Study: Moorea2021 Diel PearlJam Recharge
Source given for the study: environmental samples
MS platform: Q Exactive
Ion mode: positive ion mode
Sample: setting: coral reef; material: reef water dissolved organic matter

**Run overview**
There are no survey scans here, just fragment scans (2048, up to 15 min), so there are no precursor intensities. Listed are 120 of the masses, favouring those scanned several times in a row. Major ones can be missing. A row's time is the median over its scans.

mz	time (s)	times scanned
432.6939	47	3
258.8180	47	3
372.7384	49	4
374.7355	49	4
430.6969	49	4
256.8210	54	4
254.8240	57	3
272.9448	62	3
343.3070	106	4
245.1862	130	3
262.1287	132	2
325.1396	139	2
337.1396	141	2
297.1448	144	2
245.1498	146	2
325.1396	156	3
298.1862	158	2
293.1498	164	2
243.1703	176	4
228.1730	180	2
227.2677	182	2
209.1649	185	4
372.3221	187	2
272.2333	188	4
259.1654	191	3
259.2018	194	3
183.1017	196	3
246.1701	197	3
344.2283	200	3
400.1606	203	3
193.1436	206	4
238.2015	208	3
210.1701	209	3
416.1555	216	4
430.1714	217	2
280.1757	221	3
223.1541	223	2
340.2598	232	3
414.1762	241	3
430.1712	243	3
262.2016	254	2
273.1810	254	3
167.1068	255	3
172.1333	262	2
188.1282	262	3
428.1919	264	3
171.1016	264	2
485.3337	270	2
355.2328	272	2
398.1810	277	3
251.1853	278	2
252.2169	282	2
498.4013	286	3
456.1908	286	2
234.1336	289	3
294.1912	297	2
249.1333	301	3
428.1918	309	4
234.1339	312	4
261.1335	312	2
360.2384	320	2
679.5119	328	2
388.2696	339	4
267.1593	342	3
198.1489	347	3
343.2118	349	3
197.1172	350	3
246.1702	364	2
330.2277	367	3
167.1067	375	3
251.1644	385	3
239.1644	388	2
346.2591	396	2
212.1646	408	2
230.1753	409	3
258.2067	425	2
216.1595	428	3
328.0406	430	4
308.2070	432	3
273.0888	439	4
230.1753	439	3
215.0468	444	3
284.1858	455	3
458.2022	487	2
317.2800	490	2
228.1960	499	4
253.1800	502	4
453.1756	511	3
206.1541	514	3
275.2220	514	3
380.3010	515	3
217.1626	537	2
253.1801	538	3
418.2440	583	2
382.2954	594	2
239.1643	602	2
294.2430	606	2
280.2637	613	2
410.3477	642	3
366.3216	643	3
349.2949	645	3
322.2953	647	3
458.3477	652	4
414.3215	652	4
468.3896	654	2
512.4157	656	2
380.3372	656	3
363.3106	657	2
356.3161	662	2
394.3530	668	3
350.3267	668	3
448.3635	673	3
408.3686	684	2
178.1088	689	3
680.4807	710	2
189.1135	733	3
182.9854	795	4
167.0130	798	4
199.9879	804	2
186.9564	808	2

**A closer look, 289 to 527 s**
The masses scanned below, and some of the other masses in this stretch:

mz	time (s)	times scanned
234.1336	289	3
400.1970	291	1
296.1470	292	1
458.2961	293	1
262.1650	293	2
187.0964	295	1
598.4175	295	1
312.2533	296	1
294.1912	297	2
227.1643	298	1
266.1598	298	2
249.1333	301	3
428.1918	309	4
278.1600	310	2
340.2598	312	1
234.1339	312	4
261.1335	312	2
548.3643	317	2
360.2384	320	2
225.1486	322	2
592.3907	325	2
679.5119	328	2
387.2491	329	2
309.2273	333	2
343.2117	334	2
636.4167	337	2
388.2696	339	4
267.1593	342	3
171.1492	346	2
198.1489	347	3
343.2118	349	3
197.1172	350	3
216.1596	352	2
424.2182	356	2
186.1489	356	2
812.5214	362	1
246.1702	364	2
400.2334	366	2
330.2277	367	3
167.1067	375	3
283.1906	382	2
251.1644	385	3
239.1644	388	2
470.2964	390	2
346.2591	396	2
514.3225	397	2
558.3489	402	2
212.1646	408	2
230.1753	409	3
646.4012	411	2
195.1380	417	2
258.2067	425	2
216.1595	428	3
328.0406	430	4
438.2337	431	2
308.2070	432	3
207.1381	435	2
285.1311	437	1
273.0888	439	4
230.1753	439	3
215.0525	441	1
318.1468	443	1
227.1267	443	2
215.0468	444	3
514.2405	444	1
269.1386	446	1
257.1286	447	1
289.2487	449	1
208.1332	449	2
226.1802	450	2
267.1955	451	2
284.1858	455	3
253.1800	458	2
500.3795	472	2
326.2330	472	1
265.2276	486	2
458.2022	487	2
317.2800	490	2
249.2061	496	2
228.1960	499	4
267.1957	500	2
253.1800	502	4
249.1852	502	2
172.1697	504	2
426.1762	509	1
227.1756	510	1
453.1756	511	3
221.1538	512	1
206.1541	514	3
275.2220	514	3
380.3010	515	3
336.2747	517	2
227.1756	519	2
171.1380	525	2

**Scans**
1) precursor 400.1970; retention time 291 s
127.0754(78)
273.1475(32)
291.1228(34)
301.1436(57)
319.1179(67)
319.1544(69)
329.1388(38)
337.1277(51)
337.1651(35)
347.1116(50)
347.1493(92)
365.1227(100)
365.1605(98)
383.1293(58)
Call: Likely formula C19H26O8 ([M+NH4]+, ion C19H30NO8+).
Fragment ions: 127.0754 C7H11O2+; 291.1228 C16H19O5+; 301.1436 C18H21O4+; 319.1179 C17H19O6+; 319.1544 C18H23O5+; 329.1388 C19H21O5+; 337.1277 C17H21O7+; 337.1651 C18H25O6+; 347.1493 C19H23O6+; 365.1605 C19H25O7+

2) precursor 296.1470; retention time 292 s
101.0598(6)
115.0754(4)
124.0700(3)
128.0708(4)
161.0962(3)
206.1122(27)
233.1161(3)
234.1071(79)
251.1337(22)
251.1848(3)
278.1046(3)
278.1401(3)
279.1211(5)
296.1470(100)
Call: The ion is C13H23NNaO5+. Another ion of the same compound would help confirm this.

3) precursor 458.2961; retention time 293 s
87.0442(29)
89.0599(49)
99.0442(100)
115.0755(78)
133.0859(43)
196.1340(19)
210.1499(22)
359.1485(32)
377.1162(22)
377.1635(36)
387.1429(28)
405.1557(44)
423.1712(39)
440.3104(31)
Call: Ion formula probably C20H44NO10+. Some main peaks are unassigned, so the spectrum may be mixed.

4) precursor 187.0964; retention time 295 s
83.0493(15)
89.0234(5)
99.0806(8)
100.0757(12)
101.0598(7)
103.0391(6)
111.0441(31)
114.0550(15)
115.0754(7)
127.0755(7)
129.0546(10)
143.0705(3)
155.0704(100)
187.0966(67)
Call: Likely formula C9H14O4 ([M+H]+, ion C9H15O4+).
Fragment ions: 83.0493 C5H7O+; 89.0234 C3H5O3+; 99.0806 C6H11O+; 101.0598 C5H9O2+; 103.0391 C4H7O3+; 111.0441 C6H7O2+; 115.0754 C6H11O2+; 127.0755 C7H11O2+; 129.0546 C6H9O3+; 155.0704 C8H11O3+; 187.0966 C9H15O4+ (precursor)

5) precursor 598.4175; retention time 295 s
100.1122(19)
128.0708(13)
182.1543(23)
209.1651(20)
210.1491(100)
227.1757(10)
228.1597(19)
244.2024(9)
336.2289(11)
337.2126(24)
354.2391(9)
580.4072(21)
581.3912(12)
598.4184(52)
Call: Likely formula C30H55N5O7 ([M+H]+, ion C30H56N5O7+).
Fragment ions: 100.1122 C6H14N+; 128.0708 C6H10NO2+; 182.1543 C11H20NO+; 209.1651 C12H21N2O+; 210.1491 C12H20NO2+; 227.1757 C12H23N2O2+; 228.1597 C12H22NO3+; 244.2024 C12H26N3O2+; 336.2289 C18H30N3O3+; 337.2126 C18H29N2O4+; 354.2391 C18H32N3O4+; 580.4072 C30H54N5O6+; 581.3912 C30H53N4O7+; 598.4184 C30H56N5O7+ (precursor)

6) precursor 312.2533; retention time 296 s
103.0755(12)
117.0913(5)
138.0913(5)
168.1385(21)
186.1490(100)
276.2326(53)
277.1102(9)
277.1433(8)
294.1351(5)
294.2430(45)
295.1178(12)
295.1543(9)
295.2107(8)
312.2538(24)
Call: Likely formula C18H33NO3 ([M+H]+, ion C18H34NO3+).
Fragment ions: 103.0755 C5H11O2+; 117.0913 C6H13O2+; 138.0913 C8H12NO+; 168.1385 C10H18NO+; 186.1490 C10H20NO2+; 276.2326 C18H30NO+; 294.2430 C18H32NO2+; 312.2538 C18H34NO3+ (precursor)

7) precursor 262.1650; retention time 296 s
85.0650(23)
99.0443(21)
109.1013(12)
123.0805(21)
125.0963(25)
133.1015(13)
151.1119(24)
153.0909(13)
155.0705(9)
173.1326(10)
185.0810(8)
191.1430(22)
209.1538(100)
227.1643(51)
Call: The ion is C12H24NO5+. This scan alone may not settle the call.

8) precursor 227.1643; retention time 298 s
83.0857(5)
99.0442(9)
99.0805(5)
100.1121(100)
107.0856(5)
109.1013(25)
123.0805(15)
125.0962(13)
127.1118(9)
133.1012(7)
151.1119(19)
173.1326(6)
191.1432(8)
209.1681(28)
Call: Likely formula C13H22O3 ([M+H]+, ion C13H23O3+). Some main peaks are unassigned, so the spectrum may be mixed.

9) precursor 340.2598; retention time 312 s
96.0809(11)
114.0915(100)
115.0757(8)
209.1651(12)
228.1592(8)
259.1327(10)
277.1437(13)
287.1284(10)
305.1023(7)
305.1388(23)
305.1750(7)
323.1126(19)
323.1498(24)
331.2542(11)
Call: Likely formula C18H33N3O3 ([M+H]+, ion C18H34N3O3+).
Chance of each structure for C18H33N3O3 [M+H]+: 0.25 O=C1CCCCCNC(=O)CCCCCNC(=O)CCCCCN1; 0.75 none of these
Fragment ions: 96.0809 C6H10N+; 114.0915 C6H12NO+; 115.0757 C6H11O2+; 209.1651 C12H21N2O+; 228.1592 C12H22NO3+

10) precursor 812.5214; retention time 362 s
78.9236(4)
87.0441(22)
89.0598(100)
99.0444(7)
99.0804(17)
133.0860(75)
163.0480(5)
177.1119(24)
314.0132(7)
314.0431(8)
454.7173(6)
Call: Likely formula C36H74O18 ([M+NH4]+, ion C36H78NO18+). Class: Organooxygen compounds.
Fragment ions: 87.0441 C4H7O2+; 89.0598 C4H9O2+; 99.0444 C5H7O2+; 99.0804 C6H11O+; 133.0860 C6H13O3+; 177.1119 C8H17O4+

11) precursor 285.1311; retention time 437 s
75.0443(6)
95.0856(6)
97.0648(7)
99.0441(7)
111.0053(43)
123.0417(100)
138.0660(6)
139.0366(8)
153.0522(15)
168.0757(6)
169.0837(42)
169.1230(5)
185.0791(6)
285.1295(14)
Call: Ion formula probably C12H22NaO6+.
Fragment ions: 75.0443 C3H7O2+; 95.0856 C7H11+; 97.0648 C6H9O+; 99.0441 C5H7O2+; 111.0053 C3H4NaO3+; 123.0417 C5H8NaO2+; 139.0366 C5H8NaO3+; 153.0522 C6H10NaO3+; 169.0837 C7H14NaO3+; 169.1230 C10H17O2+; 185.0791 C7H14NaO4+; 285.1295 C12H22NaO6+ (precursor)

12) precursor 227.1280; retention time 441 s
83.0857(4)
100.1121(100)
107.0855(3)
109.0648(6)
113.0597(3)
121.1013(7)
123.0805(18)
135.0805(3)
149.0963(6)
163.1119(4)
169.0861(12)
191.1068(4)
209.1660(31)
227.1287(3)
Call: Likely formula C12H18O4 ([M+H]+, ion C12H19O4+). Some main peaks are unassigned, so the spectrum may be mixed.

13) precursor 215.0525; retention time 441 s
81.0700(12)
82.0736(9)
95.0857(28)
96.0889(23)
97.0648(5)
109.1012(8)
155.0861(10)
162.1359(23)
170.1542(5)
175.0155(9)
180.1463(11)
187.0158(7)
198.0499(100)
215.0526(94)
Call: Ion formula probably C13H11OS+.
Chance of each structure for C13H10OS [M+H]+: 0.22 9H-thioxanthene 10-oxide, O=S1c2ccccc2Cc2ccccc21; 0.04 1-methyldibenzothiophene 5-oxide, Cc1cccc2c1-c1ccccc1S2=O; 0.74 none of these
Fragment ions: 155.0861 C12H11+; 198.0499 C13H10S+•; 215.0526 C13H11OS+ (precursor)

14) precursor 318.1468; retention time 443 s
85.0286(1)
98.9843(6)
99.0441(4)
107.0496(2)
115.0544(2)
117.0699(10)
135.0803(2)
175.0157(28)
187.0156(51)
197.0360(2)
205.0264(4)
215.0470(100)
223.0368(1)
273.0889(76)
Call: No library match. Candidate ion formulas, none certain: C14H25NO5P+, score 0.72; C19H21NNaO2+, score 0.09. Top candidate: [M+H]+ of C14H24NO5P. If C14H25NO5P+: assigned product ions: 273.0889 C12H18O5P+, 215.0470 C9H12O4P+, 187.0156 C7H8O4P+, 175.0157 C6H8O4P+, 117.0699 C9H9+, 99.0441 C5H7O2+, 98.9843 H4O4P+. Neutral losses: C2H7N to 273.0889.

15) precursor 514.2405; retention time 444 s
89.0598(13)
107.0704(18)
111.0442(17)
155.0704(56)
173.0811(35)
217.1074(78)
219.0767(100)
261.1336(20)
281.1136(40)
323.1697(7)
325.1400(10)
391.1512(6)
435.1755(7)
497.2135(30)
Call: Ion formula probably C23H36N3O10+.
Fragment ions: 89.0598 C4H9O2+; 107.0704 C4H11O3+; 111.0442 C6H7O2+; 155.0704 C8H11O3+; 173.0811 C8H13O4+; 217.1074 C10H17O5+; 219.0767 C11H11N2O3+; 261.1336 C12H21O6+; 281.1136 C13H17N2O5+; 323.1697 C14H27O8+; 325.1400 C15H21N2O6+; 435.1755 C21H27N2O8+; 497.2135 C23H33N2O10+

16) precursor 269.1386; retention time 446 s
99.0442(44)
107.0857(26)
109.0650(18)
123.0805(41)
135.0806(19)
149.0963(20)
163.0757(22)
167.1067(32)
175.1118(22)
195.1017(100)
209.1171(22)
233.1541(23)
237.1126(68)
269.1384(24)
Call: Likely formula C14H20O5 ([M+H]+, ion C14H21O5+).
Fragment ions: 99.0442 C5H7O2+; 107.0857 C8H11+; 109.0650 C7H9O+; 123.0805 C8H11O+; 135.0806 C9H11O+; 149.0963 C10H13O+; 163.0757 C10H11O2+; 167.1067 C10H15O2+; 175.1118 C12H15O+; 195.1017 C11H15O3+; 209.1171 C12H17O3+; 237.1126 C13H17O4+; 269.1384 C14H21O5+ (precursor)

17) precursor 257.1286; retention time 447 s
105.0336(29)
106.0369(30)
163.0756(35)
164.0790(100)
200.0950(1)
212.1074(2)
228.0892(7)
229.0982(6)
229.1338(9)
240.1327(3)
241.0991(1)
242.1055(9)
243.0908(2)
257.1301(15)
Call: The ion is C15H17N2O2+. Some main peaks are unassigned, so the spectrum may be mixed.

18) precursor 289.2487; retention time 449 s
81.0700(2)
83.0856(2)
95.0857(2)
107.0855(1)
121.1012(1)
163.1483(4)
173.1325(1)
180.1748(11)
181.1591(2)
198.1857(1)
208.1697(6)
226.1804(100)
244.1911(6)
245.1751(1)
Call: Ion formula probably C15H33N2O3+.
Fragment ions: 163.1483 C12H19+; 180.1748 C12H22N+; 208.1697 C13H22NO+; 226.1804 C13H24NO2+; 244.1911 C13H26NO3+

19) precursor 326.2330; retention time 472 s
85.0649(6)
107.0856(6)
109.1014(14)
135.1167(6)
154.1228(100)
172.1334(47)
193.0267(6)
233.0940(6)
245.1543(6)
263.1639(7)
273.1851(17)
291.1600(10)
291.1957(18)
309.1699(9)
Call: Likely formula C18H31NO4 ([M+H]+, ion C18H32NO4+).
Fragment ions: 85.0649 C5H9O+; 107.0856 C8H11+; 109.1014 C8H13+; 135.1167 C10H15+; 154.1228 C9H16NO+; 172.1334 C9H18NO2+; 245.1543 C16H21O2+; 263.1639 C16H23O3+; 273.1851 C18H25O2+; 291.1957 C18H27O3+

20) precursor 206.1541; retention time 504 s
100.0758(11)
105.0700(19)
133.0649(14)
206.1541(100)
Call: Likely formula C13H19NO ([M+H]+, ion C13H20NO+).
Fragment ions: 100.0758 C5H10NO+; 105.0700 C8H9+; 133.0649 C9H9O+; 206.1541 C13H20NO+ (precursor)

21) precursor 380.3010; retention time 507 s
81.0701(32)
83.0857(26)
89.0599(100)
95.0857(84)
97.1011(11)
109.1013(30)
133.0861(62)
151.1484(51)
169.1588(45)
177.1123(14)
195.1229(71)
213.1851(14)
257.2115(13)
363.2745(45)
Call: Likely formula C19H38O6 ([M+NH4]+, ion C19H42NO6+).
Fragment ions: 81.0701 C6H9+; 83.0857 C6H11+; 89.0599 C4H9O2+; 95.0857 C7H11+; 97.1011 C7H13+; 109.1013 C8H13+; 133.0861 C6H13O3+; 151.1484 C11H19+; 169.1588 C11H21O+; 177.1123 C8H17O4+; 195.1229 C8H19O5+; 363.2745 C19H39O6+

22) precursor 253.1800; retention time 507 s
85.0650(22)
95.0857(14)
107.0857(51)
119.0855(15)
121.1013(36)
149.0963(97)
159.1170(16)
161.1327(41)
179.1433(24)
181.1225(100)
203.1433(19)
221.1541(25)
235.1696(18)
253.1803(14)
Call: Likely formula C15H24O3 ([M+H]+, ion C15H25O3+).
Fragment ions: 85.0650 C5H9O+; 95.0857 C7H11+; 107.0857 C8H11+; 119.0855 C9H11+; 121.1013 C9H13+; 149.0963 C10H13O+; 159.1170 C12H15+; 161.1327 C12H17+; 179.1433 C12H19O+; 181.1225 C11H17O2+; 203.1433 C14H19O+; 221.1541 C14H21O2+; 235.1696 C15H23O2+; 253.1803 C15H25O3+ (precursor)

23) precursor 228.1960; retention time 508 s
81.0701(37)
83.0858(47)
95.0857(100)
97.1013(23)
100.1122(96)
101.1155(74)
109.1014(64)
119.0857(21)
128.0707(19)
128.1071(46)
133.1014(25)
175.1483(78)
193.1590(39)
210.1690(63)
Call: The ion is C13H26NO2+.
Fragment ions: 81.0701 C6H9+; 83.0858 C6H11+; 95.0857 C7H11+; 97.1013 C7H13+; 100.1122 C6H14N+; 109.1014 C8H13+; 119.0857 C9H11+; 128.0707 C6H10NO2+; 128.1071 C7H14NO+; 133.1014 C10H13+; 175.1483 C13H19+; 193.1590 C13H21O+

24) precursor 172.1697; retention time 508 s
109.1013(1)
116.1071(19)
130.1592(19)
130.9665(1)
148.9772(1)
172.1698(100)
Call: Likely formula C10H21NO ([M+H]+, ion C10H22NO+). Class: Carboxylic acids and derivatives.
Chance of each structure for C10H21NO [M+H]+: 0.17 N,N-Dibutylacetamide, CCCCN(CCCC)C(C)=O; 0.83 none of these
Fragment ions: 109.1013 C8H13+; 116.1071 C6H14NO+; 130.1592 C8H20N+; 172.1698 C10H22NO+ (precursor)

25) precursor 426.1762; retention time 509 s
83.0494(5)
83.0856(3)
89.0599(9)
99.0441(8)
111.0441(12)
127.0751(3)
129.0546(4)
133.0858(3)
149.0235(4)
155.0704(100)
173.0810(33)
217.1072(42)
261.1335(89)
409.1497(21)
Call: Likely formula C20H24O9 ([M+NH4]+, ion C20H28NO9+). Class: Carboxylic acids and derivatives.
Chance of each structure for C20H24O9 [M+NH4]+: 0.42 O=C1CCCCC(=O)OCCOC(=O)c2ccccc2C(=O)OCCOCCO1; 0.12 O=C1CCCCC(=O)OCCOC(=O)c2cccc(c2)C(=O)OCCOCCO1; 0.46 none of these
Fragment ions: 83.0494 C5H7O+; 89.0599 C4H9O2+; 99.0441 C5H7O2+; 111.0441 C6H7O2+; 129.0546 C6H9O3+; 155.0704 C8H11O3+; 173.0810 C8H13O4+; 217.1072 C10H17O5+; 261.1335 C12H21O6+; 409.1497 C20H25O9+

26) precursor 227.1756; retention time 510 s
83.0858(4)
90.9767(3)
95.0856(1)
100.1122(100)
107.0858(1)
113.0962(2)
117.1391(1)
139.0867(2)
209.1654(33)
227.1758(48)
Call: The ion is C12H23N2O2+.
Fragment ions: 83.0858 C6H11+; 100.1122 C6H14N+; 209.1654 C12H21N2O+; 227.1758 C12H23N2O2+ (precursor)

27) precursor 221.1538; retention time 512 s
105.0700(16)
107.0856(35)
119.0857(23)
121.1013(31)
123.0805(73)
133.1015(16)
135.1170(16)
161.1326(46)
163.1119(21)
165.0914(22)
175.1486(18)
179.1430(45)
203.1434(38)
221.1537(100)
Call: The ion is C14H21O2+. Possibly formed in the source.
Fragment ions: 105.0700 C8H9+; 107.0856 C8H11+; 119.0857 C9H11+; 121.1013 C9H13+; 123.0805 C8H11O+; 133.1015 C10H13+; 135.1170 C10H15+; 161.1326 C12H17+; 163.1119 C11H15O+; 165.0914 C10H13O2+; 175.1486 C13H19+; 179.1430 C12H19O+; 203.1434 C14H19O+; 221.1537 C14H21O2+ (precursor)

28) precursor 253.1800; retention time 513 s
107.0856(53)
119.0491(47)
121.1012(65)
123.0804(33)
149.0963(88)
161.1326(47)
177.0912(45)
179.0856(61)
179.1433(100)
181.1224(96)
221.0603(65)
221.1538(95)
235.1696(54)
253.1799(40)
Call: The ion is C15H25O3+.
Fragment ions: 107.0856 C8H11+; 119.0491 C8H7O+; 121.1012 C9H13+; 123.0804 C8H11O+; 149.0963 C10H13O+; 161.1326 C12H17+; 179.1433 C12H19O+; 181.1224 C11H17O2+; 221.1538 C14H21O2+; 235.1696 C15H23O2+; 253.1799 C15H25O3+ (precursor)

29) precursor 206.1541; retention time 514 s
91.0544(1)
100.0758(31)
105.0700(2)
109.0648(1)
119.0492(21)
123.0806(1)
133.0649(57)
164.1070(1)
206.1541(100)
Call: Likely formula C13H19NO ([M+H]+, ion C13H20NO+). Class: Benzene and substituted derivatives.
Fragment ions: 100.0758 C5H10NO+; 119.0492 C8H7O+; 133.0649 C9H9O+; 206.1541 C13H20NO+ (precursor)

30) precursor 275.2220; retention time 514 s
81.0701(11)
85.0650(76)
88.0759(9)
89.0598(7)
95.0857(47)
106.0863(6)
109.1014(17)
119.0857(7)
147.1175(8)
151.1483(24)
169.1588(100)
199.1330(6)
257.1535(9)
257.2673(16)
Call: Likely formula C15H30O4 ([M+H]+, ion C15H31O4+).
Fragment ions: 81.0701 C6H9+; 85.0650 C5H9O+; 95.0857 C7H11+; 109.1014 C8H13+; 119.0857 C9H11+; 147.1175 C11H15+; 151.1483 C11H19+; 169.1588 C11H21O+

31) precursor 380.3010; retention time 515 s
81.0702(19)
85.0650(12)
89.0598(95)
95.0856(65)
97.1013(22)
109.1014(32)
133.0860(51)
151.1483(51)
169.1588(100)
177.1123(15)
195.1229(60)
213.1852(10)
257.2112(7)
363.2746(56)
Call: Likely formula C19H38O6 ([M+NH4]+, ion C19H42NO6+).
Fragment ions: 81.0702 C6H9+; 85.0650 C5H9O+; 89.0598 C4H9O2+; 95.0856 C7H11+; 97.1013 C7H13+; 109.1014 C8H13+; 133.0860 C6H13O3+; 151.1483 C11H19+; 169.1588 C11H21O+; 177.1123 C8H17O4+; 195.1229 C8H19O5+; 363.2746 C19H39O6+

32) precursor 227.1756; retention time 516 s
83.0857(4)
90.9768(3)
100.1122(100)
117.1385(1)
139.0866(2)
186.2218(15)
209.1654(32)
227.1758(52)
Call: The ion is C12H23N2O2+.
Fragment ions: 100.1122 C6H14N+; 209.1654 C12H21N2O+; 227.1758 C12H23N2O2+ (precursor)

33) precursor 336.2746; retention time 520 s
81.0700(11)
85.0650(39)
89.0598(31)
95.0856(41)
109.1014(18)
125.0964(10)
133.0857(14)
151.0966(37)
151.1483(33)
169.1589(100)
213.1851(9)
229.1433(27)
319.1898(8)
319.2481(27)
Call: Likely formula C17H34O5 ([M+NH4]+, ion C17H38NO5+).
Fragment ions: 81.0700 C6H9+; 85.0650 C5H9O+; 95.0856 C7H11+; 109.1014 C8H13+; 125.0964 C8H13O+; 151.0966 C6H15O4+; 151.1483 C11H19+; 169.1589 C11H21O+; 319.2481 C17H35O5+

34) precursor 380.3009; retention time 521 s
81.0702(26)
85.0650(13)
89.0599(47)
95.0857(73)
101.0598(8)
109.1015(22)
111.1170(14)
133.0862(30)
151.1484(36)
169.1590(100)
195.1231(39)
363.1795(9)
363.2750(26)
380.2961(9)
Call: Likely formula C19H38O6 ([M+NH4]+, ion C19H42NO6+).
Fragment ions: 81.0702 C6H9+; 85.0650 C5H9O+; 89.0599 C4H9O2+; 95.0857 C7H11+; 101.0598 C5H9O2+; 109.1015 C8H13+; 111.1170 C8H15+; 133.0862 C6H13O3+; 151.1484 C11H19+; 169.1590 C11H21O+; 195.1231 C8H19O5+; 363.2750 C19H39O6+

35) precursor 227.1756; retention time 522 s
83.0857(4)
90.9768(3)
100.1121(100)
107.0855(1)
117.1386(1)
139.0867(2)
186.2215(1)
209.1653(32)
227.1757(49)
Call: The ion is C12H23N2O2+.
Fragment ions: 83.0857 C6H11+; 100.1121 C6H14N+; 209.1653 C12H21N2O+; 227.1757 C12H23N2O2+ (precursor)

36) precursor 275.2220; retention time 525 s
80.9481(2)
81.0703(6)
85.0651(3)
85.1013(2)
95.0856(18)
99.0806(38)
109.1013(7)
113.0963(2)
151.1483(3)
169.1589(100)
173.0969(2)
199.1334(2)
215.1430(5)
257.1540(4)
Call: Likely formula C15H30O4 ([M+H]+, ion C15H31O4+).
Fragment ions: 81.0703 C6H9+; 95.0856 C7H11+; 99.0806 C6H11O+; 109.1013 C8H13+; 169.1589 C11H21O+

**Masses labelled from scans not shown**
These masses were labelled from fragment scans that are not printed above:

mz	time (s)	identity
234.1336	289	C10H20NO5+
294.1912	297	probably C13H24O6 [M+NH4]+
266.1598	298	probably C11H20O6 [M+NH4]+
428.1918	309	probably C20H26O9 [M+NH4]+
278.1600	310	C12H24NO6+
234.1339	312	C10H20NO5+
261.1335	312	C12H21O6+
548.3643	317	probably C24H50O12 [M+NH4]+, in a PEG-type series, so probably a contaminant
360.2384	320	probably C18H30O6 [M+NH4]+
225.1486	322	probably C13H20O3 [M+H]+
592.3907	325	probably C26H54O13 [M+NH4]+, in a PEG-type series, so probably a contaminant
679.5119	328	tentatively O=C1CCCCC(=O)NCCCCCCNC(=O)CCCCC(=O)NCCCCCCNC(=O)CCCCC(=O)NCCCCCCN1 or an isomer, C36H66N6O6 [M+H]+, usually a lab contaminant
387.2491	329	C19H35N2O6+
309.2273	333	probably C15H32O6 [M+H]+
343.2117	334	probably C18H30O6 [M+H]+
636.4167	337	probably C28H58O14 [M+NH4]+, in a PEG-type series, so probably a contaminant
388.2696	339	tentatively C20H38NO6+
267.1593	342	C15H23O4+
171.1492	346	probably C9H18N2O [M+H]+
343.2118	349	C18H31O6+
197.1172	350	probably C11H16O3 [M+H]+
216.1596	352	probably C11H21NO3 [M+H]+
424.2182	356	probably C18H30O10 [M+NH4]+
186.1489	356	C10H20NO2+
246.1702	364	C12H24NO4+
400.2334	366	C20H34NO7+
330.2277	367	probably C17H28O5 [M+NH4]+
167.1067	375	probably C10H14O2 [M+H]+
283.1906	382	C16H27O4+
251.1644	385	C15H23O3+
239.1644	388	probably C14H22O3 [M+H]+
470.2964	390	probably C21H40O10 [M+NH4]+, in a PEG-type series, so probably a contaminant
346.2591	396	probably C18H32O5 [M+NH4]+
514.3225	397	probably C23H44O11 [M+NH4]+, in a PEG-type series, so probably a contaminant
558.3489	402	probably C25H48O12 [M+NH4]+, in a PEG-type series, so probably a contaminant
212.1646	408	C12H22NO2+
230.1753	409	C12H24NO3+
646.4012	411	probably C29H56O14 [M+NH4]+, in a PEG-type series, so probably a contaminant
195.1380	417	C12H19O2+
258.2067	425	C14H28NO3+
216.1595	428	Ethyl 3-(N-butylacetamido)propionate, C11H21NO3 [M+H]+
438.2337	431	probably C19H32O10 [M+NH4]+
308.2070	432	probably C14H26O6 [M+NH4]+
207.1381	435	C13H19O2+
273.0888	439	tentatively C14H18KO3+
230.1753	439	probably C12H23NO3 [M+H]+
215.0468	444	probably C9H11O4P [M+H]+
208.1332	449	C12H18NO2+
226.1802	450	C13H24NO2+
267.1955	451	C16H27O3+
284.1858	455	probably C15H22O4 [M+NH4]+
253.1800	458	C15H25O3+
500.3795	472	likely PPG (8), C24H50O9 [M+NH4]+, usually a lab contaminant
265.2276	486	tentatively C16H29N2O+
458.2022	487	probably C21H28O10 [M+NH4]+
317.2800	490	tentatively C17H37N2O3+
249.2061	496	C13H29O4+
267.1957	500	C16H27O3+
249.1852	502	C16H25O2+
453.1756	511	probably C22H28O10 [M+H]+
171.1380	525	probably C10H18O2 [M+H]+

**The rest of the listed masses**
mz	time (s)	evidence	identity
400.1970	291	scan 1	probably C19H26O8 [M+NH4]+
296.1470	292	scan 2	probably C13H23NNaO5+
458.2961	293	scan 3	tentatively C20H44NO10+ (the spectrum may be mixed)
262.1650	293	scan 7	probably C12H24NO5+
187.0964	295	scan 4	probably C9H14O4 [M+H]+
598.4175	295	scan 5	probably C30H55N5O7 [M+H]+
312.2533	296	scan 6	probably C18H33NO3 [M+H]+
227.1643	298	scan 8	probably C13H22O3 [M+H]+ (the spectrum may be mixed)
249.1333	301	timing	probably [M+H]+ of the molecule that gives 266.1598 (C11H20O6)
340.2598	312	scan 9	probably C18H33N3O3 [M+H]+
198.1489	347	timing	probably [M+H-H2O]+ of the molecule that gives 216.1596 (C11H21NO3)
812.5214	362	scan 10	probably C36H74O18 [M+NH4]+
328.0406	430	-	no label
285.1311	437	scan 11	tentatively C12H22NaO6+
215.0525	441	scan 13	tentatively C13H11OS+
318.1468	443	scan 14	no label
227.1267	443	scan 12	probably C12H18O4 [M+H]+ (the spectrum may be mixed)
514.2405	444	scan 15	tentatively C23H36N3O10+
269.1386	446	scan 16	probably C14H20O5 [M+H]+
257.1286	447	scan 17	probably C15H17N2O2+ (the spectrum may be mixed)
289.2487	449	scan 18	tentatively C15H33N2O3+
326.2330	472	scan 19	probably C18H31NO4 [M+H]+
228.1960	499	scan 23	C13H26NO2+
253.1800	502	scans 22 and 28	probably C15H24O3 [M+H]+
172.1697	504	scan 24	probably C10H21NO [M+H]+
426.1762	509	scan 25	probably C20H24O9 [M+NH4]+
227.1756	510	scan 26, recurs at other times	C12H23N2O2+ (perhaps background, or a peak's tail)
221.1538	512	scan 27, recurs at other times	C14H21O2+ (perhaps background, or a peak's tail)
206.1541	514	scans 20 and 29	probably C13H19NO [M+H]+
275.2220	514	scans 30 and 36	probably C15H30O4 [M+H]+
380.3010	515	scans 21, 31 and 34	probably C19H38O6 [M+NH4]+
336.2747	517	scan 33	probably C17H34O5 [M+NH4]+
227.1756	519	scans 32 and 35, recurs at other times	C12H23N2O2+ (perhaps background, or a peak's tail)

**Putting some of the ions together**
- At 298 s, 2 masses probably come from one molecule, C11H20O6: 266.1598 [M+NH4]+ and 249.1333 [M+H]+.
- At 352 s, 2 masses probably come from one molecule, C11H21NO3: 216.1596 [M+H]+ and 198.1489 [M+H-H2O]+.